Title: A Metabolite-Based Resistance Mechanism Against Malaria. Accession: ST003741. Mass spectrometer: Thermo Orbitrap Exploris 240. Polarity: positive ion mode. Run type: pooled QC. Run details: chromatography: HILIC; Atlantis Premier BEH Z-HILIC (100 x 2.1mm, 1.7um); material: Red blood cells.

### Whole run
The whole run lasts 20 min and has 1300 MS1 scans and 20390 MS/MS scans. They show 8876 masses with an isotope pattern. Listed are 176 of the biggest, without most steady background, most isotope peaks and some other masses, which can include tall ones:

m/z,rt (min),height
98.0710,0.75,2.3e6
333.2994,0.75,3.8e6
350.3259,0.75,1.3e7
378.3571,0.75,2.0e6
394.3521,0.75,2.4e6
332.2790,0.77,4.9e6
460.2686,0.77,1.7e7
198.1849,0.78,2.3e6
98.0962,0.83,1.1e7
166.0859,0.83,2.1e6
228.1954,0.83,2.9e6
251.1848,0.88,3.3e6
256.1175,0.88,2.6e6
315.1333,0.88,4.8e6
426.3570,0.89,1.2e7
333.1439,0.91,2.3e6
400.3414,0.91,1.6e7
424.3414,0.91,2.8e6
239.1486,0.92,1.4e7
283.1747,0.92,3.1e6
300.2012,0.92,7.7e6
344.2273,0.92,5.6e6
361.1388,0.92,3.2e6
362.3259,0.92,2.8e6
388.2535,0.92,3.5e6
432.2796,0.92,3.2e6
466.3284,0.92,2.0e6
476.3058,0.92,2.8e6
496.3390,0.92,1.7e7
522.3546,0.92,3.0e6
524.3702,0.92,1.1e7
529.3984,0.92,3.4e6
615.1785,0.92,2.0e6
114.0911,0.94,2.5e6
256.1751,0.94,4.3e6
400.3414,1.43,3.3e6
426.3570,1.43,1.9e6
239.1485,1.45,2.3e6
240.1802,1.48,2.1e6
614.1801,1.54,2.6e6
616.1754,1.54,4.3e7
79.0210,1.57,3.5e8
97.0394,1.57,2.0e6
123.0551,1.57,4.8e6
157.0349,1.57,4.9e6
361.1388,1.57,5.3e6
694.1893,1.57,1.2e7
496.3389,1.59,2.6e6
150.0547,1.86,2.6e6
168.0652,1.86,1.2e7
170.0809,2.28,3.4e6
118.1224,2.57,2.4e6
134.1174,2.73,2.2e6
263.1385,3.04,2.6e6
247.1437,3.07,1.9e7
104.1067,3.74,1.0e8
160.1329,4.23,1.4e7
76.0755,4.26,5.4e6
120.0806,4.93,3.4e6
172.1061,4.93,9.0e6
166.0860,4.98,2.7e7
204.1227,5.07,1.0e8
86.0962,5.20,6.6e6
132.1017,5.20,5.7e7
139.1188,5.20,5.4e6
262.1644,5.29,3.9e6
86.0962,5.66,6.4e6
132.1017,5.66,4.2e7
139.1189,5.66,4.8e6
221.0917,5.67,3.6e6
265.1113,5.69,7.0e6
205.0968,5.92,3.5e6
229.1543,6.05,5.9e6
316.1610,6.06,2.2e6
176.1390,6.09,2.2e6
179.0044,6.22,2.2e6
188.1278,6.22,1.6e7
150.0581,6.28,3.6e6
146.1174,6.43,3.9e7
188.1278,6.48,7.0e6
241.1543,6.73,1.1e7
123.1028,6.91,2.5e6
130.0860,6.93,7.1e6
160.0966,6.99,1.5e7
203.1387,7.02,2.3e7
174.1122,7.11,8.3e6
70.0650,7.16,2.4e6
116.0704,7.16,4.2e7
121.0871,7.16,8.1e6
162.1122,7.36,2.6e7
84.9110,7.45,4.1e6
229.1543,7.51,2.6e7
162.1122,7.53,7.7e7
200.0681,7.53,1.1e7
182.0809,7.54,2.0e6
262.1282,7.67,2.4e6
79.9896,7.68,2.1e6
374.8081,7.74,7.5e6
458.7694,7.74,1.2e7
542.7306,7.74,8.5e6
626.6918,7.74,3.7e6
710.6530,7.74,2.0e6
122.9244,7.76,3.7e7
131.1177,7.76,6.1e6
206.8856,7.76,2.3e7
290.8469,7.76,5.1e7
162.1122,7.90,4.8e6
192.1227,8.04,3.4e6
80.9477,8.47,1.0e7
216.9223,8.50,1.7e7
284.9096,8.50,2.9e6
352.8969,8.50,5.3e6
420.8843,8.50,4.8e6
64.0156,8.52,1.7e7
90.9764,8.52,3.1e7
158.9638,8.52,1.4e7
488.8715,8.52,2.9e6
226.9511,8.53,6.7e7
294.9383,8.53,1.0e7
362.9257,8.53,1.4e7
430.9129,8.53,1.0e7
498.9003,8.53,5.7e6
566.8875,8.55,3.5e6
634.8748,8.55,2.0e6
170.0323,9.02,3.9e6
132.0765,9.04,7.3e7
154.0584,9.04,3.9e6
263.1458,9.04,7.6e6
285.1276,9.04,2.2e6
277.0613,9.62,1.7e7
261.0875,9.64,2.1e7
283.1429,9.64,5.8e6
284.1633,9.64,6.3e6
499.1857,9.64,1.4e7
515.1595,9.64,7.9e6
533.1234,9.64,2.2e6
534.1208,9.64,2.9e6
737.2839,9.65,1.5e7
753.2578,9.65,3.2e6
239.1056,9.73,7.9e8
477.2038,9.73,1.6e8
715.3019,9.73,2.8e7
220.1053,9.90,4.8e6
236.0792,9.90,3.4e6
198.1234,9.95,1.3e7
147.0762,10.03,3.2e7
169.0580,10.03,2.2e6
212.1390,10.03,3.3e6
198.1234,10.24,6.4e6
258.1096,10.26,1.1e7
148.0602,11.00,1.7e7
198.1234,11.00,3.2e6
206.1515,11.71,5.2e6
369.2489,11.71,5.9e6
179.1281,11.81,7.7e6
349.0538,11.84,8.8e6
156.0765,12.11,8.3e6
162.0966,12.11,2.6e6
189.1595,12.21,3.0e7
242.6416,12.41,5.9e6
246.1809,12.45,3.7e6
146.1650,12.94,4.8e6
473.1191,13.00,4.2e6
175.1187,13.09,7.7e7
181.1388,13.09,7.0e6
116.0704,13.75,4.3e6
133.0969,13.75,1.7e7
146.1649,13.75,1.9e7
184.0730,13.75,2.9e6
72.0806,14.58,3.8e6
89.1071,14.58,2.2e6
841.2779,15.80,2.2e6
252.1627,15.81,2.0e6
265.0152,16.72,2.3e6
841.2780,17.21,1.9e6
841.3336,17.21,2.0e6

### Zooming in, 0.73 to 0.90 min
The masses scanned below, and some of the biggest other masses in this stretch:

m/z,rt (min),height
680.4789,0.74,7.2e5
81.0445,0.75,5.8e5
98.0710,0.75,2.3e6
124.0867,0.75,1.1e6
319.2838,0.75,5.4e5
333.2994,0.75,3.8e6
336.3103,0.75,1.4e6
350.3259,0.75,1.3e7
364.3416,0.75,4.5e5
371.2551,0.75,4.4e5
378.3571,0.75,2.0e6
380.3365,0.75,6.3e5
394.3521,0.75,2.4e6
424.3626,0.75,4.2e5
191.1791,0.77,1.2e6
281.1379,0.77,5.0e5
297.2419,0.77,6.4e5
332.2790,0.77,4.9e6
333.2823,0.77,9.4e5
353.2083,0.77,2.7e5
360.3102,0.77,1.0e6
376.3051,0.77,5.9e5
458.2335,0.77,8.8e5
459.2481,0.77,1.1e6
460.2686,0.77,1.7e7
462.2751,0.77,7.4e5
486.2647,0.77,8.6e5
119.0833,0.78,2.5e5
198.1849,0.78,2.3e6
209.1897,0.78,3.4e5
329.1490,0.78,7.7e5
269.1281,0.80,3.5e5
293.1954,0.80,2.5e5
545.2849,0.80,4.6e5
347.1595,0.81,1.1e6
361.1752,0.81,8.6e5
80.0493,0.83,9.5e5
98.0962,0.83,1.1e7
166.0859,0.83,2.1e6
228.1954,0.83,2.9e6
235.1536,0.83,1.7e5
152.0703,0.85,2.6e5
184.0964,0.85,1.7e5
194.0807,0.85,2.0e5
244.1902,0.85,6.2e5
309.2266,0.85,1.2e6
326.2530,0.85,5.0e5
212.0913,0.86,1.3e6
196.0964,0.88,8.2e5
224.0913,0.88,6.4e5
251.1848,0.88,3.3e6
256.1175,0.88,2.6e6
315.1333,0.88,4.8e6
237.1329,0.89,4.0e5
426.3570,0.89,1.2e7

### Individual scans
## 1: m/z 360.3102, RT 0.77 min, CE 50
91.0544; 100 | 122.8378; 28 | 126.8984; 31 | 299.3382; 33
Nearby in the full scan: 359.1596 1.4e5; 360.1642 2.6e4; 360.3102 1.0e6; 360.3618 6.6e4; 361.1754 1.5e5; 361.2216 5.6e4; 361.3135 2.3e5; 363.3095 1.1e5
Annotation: Tentative composition C20H42NO4+.
Assigned peaks:
91.0544 = C7H7+

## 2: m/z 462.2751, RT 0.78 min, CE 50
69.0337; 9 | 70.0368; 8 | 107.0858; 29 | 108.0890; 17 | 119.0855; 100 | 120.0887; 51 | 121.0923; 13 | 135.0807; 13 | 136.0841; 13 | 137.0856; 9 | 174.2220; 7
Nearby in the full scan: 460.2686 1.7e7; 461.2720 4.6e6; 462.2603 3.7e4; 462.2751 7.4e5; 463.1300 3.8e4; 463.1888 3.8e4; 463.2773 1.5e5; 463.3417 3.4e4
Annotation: Tentative composition C26H38NO6+. The selected precursor is its M+2 isotope peak.

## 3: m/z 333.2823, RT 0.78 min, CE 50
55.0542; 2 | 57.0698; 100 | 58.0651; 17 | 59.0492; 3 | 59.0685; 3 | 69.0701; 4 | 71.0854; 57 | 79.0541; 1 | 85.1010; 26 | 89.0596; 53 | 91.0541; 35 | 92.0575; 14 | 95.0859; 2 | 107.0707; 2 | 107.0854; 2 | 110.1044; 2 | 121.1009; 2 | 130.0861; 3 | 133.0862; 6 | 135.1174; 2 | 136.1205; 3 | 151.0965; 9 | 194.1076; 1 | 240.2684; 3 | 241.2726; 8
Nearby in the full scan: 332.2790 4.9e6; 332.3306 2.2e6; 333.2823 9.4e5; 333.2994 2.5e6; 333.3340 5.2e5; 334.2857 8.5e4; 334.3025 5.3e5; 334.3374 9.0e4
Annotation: The ion is C18H38NO4+. The selected precursor is its M+1 isotope peak. The spectrum may be mixed.

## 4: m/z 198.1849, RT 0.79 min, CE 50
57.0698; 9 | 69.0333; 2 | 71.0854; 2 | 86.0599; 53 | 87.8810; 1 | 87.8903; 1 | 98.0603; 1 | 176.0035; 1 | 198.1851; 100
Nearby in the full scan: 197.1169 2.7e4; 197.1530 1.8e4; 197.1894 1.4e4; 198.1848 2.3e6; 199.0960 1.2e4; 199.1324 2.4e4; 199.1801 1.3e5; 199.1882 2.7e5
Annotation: C12H24NO+; most likely C12H23NO as [M+H]+. No structure assigned.
Assigned peaks:
57.0698 = C4H9+ (C8H15NO lost)
69.0333 = C4H5O+ (C8H19N lost)
86.0599 = C4H8NO+ (C8H16 lost)
198.1851 = C12H24NO+ precursor
Candidates, with the chance of each:
N-Octyl-2-pyrrolidone, CCCCCCCCN1CCCC1=O as [M+H]+ (8%)
4-(octylamino)butanoic acid, CCCCCCCCNCCCC(=O)O as [M+H-H2O]+ (6%)
something else (86%)

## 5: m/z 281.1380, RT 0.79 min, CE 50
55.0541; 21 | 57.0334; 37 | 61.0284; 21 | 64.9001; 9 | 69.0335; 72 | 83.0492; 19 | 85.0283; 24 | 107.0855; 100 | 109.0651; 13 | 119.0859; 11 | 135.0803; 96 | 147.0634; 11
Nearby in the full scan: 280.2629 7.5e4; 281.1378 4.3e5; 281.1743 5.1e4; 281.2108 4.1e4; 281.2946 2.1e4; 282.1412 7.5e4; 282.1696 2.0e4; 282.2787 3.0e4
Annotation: The ion is C15H21O5+.
Assigned peaks:
55.0541 = C4H7+
57.0334 = C3H5O+
61.0284 = C2H5O2+
69.0335 = C4H5O+
83.0492 = C5H7O+ (C10H14O4 lost)
85.0283 = C4H5O2+ (C11H16O3 lost)
107.0855 = C8H11+ (C7H10O5 lost)
109.0651 = C7H9O+ (C8H12O4 lost)
119.0859 = C9H11+ (C6H10O5 lost)
135.0803 = C9H11O+ (C6H10O4 lost)
Candidates for C15H22O6 [M+H-H2O]+, with the chance of each:
Cc1ccc(C2OC(CO)C(O)C(C(O)CO)O2)cc1C (27%)
Cc1ccc(C2OCC(O)C(C(O)C(O)CO)O2)cc1C (9%)
Cc1ccc(C2OCC(O)C(C(O)C(O)CO)O2)c(C)c1 (7%)
something else (57%)

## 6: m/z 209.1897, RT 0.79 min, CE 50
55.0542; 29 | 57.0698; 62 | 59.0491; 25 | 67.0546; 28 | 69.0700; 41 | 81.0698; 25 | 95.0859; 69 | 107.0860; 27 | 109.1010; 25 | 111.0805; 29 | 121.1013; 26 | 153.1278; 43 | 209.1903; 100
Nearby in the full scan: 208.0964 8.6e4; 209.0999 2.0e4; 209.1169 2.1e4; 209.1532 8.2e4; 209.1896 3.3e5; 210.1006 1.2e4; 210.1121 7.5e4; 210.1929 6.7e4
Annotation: The ion is C14H25O+.
Assigned peaks:
55.0542 = C4H7+ (C10H18O lost)
57.0698 = C4H9+ (C10H16O lost)
59.0491 = C3H7O+ (C11H18 lost)
67.0546 = C5H7+ (C9H18O lost)
69.0700 = C5H9+ (C9H16O lost)
81.0698 = C6H9+ (C8H16O lost)
95.0859 = C7H11+ (C7H14O lost)
107.0860 = C8H11+ (C6H14O lost)
109.1010 = C8H13+ (C6H12O lost)
111.0805 = C7H11O+ (C7H14 lost)
121.1013 = C9H13+ (C5H12O lost)
153.1278 = C10H17O+ (C4H8 lost)
209.1903 = C14H25O+ precursor

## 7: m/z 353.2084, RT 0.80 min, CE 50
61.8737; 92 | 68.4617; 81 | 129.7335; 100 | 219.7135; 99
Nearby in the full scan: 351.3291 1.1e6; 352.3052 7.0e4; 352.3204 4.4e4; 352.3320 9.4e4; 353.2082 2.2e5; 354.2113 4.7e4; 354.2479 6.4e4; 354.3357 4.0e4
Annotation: The ion is C18H34KO4+. Another ion of the same compound would help confirm this. Some main peaks are unassigned, so the spectrum may be mixed.

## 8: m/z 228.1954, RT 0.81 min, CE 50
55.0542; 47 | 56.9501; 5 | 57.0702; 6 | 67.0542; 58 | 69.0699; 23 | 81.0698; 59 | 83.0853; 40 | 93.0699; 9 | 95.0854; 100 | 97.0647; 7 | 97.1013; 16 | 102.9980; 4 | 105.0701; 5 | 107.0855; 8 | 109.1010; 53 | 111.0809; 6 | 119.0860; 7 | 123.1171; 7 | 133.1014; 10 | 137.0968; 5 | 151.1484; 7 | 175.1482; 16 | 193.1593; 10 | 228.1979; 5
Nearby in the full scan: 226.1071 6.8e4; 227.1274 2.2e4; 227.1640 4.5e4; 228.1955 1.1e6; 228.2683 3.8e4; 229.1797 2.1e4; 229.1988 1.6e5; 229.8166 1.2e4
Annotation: The ion is C13H26NO2+.
Assigned peaks:
55.0542 = C4H7+ (C9H19NO2 lost)
57.0702 = C4H9+ (C9H17NO2 lost)
67.0542 = C5H7+ (C8H19NO2 lost)
69.0699 = C5H9+ (C8H17NO2 lost)
81.0698 = C6H9+ (C7H17NO2 lost)
83.0853 = C6H11+ (C7H15NO2 lost)
93.0699 = C7H9+
95.0854 = C7H11+ (C6H15NO2 lost)
97.0647 = C6H9O+ (C7H17NO lost)
97.1013 = C7H13+ (C6H13NO2 lost)
105.0701 = C8H9+
107.0855 = C8H11+
109.1010 = C8H13+ (C5H13NO2 lost)
111.0809 = C7H11O+ (C6H15NO lost)
119.0860 = C9H11+
123.1171 = C9H15+ (C4H11NO2 lost)
133.1014 = C10H13+
151.1484 = C11H19+ (C2H7NO2 lost)
175.1482 = C13H19+ (2 H2O + NH3 lost)
193.1593 = C13H21O+ (H2O + NH3 lost)
228.1979 = C13H26NO2+ precursor

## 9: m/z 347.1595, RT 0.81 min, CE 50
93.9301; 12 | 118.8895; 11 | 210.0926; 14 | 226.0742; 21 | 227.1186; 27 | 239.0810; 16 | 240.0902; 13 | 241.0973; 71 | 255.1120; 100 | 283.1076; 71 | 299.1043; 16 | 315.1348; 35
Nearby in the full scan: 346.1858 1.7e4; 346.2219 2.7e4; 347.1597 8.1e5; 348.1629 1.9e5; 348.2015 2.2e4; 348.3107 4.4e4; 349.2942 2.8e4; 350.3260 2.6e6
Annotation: C18H23N2O5+; most likely C18H22N2O5 as [M+H]+. No structure assigned.
Assigned peaks:
226.0742 = C13H10N2O2+•
227.1186 = C14H15N2O+ (C4H8O4 lost)
241.0973 = C14H13N2O2+ (C4H10O3 lost)
255.1120 = C15H15N2O2+ (C3H8O3 lost)
283.1076 = C16H15N2O3+

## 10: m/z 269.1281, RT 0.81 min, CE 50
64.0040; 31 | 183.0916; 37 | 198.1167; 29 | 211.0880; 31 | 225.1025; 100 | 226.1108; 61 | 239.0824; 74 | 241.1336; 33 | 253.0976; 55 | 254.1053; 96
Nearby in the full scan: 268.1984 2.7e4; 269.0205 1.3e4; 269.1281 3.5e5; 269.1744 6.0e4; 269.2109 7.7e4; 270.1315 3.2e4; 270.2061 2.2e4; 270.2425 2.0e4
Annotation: C16H17N2O2+; most likely C16H16N2O2 as [M+H]+. No structure assigned.
Assigned peaks:
183.0916 = C12H11N2+ (C4H6O2 lost)
225.1025 = C14H13N2O+ (C2H4O lost)
226.1108 = C14H14N2O+•
241.1336 = C15H17N2O+ (CO lost)
253.0976 = C15H13N2O2+ (CH4 lost)
254.1053 = C15H14N2O2+•
Candidates for C16H16N2O2 [M+H]+, with the chance of each:
C=C1C=C(C)c2cc3c(C)cc(O)nc3c(O)c2N1C (24%)
CC1=C(C)CC2=C(C1)C(=O)c1nc(C)c(C)nc1C2=O (9%)
CC1(C)C(=O)Nc2cc3c4c([nH]c3cc21)C(=O)CCC4 (in silico) (3%)
something else (64%)

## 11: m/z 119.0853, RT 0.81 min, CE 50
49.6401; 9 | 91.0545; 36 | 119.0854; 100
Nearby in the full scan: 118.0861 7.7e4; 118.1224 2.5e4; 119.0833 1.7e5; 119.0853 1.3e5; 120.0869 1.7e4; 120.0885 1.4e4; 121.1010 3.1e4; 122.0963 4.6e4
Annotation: The ion is C9H11+. This scan alone may not settle the call.
Assigned peaks:
91.0545 = C7H7+ (C2H4 lost)
119.0854 = C9H11+ precursor

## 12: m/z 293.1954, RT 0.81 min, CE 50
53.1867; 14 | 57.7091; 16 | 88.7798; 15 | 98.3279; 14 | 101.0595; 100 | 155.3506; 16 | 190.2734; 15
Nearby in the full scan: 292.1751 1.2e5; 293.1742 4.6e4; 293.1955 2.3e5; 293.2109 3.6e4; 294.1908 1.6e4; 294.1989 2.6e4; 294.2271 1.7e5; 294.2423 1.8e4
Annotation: The ion is C14H29O6+. This scan alone may not settle the call.
Assigned peaks:
101.0595 = C5H9O2+ (C9H20O4 lost)

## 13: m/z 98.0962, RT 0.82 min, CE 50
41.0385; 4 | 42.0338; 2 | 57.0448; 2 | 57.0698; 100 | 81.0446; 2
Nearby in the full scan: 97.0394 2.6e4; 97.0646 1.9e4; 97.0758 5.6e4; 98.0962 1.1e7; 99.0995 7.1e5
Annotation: The ion is C6H12N+.
Assigned peaks:
41.0385 = C3H5+ (C3H7N lost)
57.0698 = C4H9+ (C2H3N lost)

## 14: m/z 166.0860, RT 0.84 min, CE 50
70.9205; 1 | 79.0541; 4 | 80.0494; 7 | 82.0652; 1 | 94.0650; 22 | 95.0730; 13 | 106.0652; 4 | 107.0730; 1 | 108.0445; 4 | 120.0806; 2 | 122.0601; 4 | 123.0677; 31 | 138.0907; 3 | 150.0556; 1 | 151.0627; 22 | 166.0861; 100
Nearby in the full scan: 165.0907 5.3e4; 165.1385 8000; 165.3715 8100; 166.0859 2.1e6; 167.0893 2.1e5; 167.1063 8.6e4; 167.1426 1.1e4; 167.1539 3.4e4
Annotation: The ion is C9H12NO2+.
Assigned peaks:
79.0541 = C6H7+ (C3H5NO2 lost)
80.0494 = C5H6N+ (C4H6O2 lost)
82.0652 = C5H8N+ (C4H4O2 lost)
94.0650 = C6H8N+ (C3H4O2 lost)
106.0652 = C7H8N+ (C2H4O2 lost)
108.0445 = C6H6NO+ (C3H6O lost)
120.0806 = C8H10N+ (CH2O2 lost)
122.0601 = C7H8NO+ (C2H4O lost)
123.0677 = C7H9NO+•
138.0907 = C8H12NO+ (CO lost)
150.0556 = C8H8NO2+ (CH4 lost)
151.0627 = C8H9NO2+•
166.0861 = C9H12NO2+ precursor

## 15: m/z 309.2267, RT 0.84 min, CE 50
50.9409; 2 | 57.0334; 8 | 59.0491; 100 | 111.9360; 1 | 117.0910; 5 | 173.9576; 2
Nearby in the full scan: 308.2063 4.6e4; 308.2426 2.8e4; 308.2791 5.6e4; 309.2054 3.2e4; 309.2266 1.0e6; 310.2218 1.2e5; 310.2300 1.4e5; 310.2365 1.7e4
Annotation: C15H33O6+; most likely C15H32O6 as [M+H]+. No structure assigned. Class: Organooxygen compounds.
Assigned peaks:
57.0334 = C3H5O+
59.0491 = C3H7O+
117.0910 = C6H13O2+ (C9H20O4 lost)
Candidates for C15H32O6 [M+H]+, with the chance of each:
PPG (5), CC(O)COC(C)COC(C)COC(C)COC(C)CO (28%)
CC(O)COCC(C)OC(C)COCC(C)OC(C)CO (8%)
CC(O)COC(C)COCC(C)OCC(C)OCC(C)O (4%)
OCCCOCCCOCCCOCCCOCCCO (3%)
something else (57%)

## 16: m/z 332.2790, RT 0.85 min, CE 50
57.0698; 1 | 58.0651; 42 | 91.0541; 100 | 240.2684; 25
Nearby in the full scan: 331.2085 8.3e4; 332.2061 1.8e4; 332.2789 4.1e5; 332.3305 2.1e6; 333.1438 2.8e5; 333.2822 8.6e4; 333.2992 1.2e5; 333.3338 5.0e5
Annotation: The ion is C18H38NO4+. Class: Fatty Acyls.
Assigned peaks:
91.0541 = C7H7+
240.2684 = C16H34N+ (C2H4O4 lost)

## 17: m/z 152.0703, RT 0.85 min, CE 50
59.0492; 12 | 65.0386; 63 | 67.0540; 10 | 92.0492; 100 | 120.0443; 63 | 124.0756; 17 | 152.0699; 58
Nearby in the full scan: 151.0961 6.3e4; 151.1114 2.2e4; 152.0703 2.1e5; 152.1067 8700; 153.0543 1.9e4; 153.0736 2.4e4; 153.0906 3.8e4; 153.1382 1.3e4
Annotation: The ion is C8H10NO2+.
Assigned peaks:
59.0492 = C3H7O+ (C5H3NO lost)
65.0386 = C5H5+ (C3H5NO2 lost)
67.0540 = C5H7+ (C3H3NO2 lost)
92.0492 = C6H6N+ (C2H4O2 lost)
120.0443 = C7H6NO+ (CH4O lost)
124.0756 = C7H10NO+ (CO lost)
152.0699 = C8H10NO2+ precursor

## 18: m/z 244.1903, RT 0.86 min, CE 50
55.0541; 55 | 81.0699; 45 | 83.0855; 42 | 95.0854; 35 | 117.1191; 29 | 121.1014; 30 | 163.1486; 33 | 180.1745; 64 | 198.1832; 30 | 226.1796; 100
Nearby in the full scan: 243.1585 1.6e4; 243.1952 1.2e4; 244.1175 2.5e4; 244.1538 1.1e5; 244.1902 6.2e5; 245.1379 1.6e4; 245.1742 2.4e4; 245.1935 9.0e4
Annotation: C13H26NO3+; most likely C13H25NO3 as [M+H]+. No structure assigned. Class: Fatty Acyls.
Assigned peaks:
55.0541 = C4H7+ (C9H19NO3 lost)
81.0699 = C6H9+ (C7H17NO3 lost)
83.0855 = C6H11+ (C7H15NO3 lost)
95.0854 = C7H11+ (C6H15NO3 lost)
121.1014 = C9H13+
163.1486 = C12H19+
180.1745 = C12H22N+ (CH2O2 + H2O lost)
226.1796 = C13H24NO2+ (H2O lost)

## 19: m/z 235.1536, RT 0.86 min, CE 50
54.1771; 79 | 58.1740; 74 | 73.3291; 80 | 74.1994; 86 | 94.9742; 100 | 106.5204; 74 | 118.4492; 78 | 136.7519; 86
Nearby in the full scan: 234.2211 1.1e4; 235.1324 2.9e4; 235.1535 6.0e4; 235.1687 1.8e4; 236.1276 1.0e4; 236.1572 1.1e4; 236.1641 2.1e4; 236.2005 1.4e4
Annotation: Tentative composition C11H23O5+. This scan alone may not settle the call. Some main peaks are unassigned, so the spectrum may be mixed.

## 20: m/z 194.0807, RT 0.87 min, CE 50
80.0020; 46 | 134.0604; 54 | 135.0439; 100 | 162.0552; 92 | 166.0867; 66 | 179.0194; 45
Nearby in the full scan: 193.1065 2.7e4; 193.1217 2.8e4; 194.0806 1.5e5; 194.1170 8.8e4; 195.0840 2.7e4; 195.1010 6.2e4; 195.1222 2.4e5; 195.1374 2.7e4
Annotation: The ion is C10H12NO3+.
Assigned peaks:
134.0604 = C8H8NO+ (C2H4O2 lost)
135.0439 = C8H7O2+ (C2H5NO lost)
162.0552 = C9H8NO2+ (CH4O lost)
166.0867 = C9H12NO2+ (CO lost)

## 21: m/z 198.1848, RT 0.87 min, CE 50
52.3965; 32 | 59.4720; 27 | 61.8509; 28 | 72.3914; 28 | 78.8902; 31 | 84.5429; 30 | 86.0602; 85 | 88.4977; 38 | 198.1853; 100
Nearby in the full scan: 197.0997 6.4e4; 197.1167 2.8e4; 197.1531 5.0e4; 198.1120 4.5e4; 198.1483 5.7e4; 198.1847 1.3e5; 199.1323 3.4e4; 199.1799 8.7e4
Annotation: The ion is C12H24NO+. This scan alone may not settle the call. Some main peaks are unassigned, so the spectrum may be mixed. The spectrum may be mixed.

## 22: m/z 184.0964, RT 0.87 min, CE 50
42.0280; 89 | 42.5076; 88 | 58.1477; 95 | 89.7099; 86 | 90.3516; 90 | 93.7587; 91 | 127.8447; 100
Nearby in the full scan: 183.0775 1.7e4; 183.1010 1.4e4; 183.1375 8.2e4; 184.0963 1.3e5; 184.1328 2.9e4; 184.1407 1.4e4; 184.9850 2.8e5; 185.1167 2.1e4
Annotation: The ion is C9H14NO3+. This scan alone may not settle the call. Some main peaks are unassigned, so the spectrum may be mixed.

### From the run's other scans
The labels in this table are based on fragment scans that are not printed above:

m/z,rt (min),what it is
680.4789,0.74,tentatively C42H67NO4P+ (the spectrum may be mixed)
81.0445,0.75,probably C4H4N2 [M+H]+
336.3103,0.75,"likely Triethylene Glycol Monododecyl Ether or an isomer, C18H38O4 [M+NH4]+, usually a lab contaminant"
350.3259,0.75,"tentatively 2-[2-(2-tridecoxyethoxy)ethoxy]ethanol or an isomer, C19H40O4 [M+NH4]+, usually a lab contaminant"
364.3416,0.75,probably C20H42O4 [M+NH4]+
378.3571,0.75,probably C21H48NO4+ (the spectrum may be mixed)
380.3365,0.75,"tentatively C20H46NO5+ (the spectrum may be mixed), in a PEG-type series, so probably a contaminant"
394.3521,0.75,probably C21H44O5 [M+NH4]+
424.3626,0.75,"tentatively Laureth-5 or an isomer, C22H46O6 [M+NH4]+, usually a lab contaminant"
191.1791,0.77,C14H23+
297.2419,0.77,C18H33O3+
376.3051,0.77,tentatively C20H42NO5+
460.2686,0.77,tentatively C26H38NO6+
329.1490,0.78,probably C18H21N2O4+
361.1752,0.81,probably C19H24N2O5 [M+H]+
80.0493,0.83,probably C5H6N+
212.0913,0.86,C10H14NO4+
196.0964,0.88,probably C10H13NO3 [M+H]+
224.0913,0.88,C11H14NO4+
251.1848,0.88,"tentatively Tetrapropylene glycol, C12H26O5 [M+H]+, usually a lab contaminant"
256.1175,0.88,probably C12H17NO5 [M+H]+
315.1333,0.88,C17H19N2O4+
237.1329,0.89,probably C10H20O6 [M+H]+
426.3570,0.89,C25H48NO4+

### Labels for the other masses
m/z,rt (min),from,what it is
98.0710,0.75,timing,probably [M+NH4]+ of the molecule that gives 81.0445 (C4H4N2)
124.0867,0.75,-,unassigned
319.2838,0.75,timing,"probably [M+H]+ of the molecule that gives 336.3103 (likely Triethylene Glycol Monododecyl Ether or an isomer), usually a lab contaminant"
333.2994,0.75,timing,"probably [M+H]+ of the molecule that gives 350.3259 (tentatively 2-[2-(2-tridecoxyethoxy)ethoxy]ethanol or an isomer), usually a lab contaminant"
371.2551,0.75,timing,"probably [M+K]+ of the molecule that gives 350.3259 (tentatively 2-[2-(2-tridecoxyethoxy)ethoxy]ethanol or an isomer), usually a lab contaminant"
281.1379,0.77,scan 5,C15H21O5+
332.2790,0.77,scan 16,C18H38NO4+
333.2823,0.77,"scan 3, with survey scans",probably an isotope peak of 332.2790
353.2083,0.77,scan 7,probably C18H34KO4+ (the spectrum may be mixed)
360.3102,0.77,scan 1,tentatively C20H42NO4+
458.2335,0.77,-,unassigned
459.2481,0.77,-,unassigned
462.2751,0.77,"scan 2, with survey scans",probably an isotope peak of 460.2686
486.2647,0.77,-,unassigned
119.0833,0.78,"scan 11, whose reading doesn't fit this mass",unassigned
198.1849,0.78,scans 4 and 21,probably C12H23NO [M+H]+
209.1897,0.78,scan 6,C14H25O+
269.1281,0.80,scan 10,probably C16H16N2O2 [M+H]+
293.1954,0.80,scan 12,probably C14H29O6+
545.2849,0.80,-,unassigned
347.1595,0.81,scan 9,probably C18H22N2O5 [M+H]+
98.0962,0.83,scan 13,C6H12N+
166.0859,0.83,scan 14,C9H12NO2+
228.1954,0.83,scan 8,C13H26NO2+
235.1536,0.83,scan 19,tentatively C11H23O5+ (the spectrum may be mixed)
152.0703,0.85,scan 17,C8H10NO2+
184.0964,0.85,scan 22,probably C9H14NO3+ (the spectrum may be mixed)
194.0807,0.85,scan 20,C10H12NO3+
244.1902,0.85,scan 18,probably C13H25NO3 [M+H]+
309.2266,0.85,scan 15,probably C15H32O6 [M+H]+
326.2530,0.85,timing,probably [M+NH4]+ of the molecule that gives 309.2266 (C15H32O6)

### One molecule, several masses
- At 0.75 min, 2 masses probably come from one molecule, likely Triethylene Glycol Monododecyl Ether or an isomer (C18H38O4), usually a lab contaminant: 336.3103 [M+NH4]+ and 319.2838 [M+H]+.
- At 0.75 min, 3 masses probably come from one molecule, tentatively 2-[2-(2-tridecoxyethoxy)ethoxy]ethanol or an isomer (C19H40O4), usually a lab contaminant: 350.3259 [M+NH4]+, 333.2994 [M+H]+ and 371.2551 [M+K]+.
- At 0.75 min, 2 masses probably come from one molecule, C4H4N2: 81.0445 [M+H]+ and 98.0710 [M+NH4]+.
- At 0.85 min, 2 masses probably come from one molecule, C15H32O6: 309.2266 [M+H]+ and 326.2530 [M+NH4]+.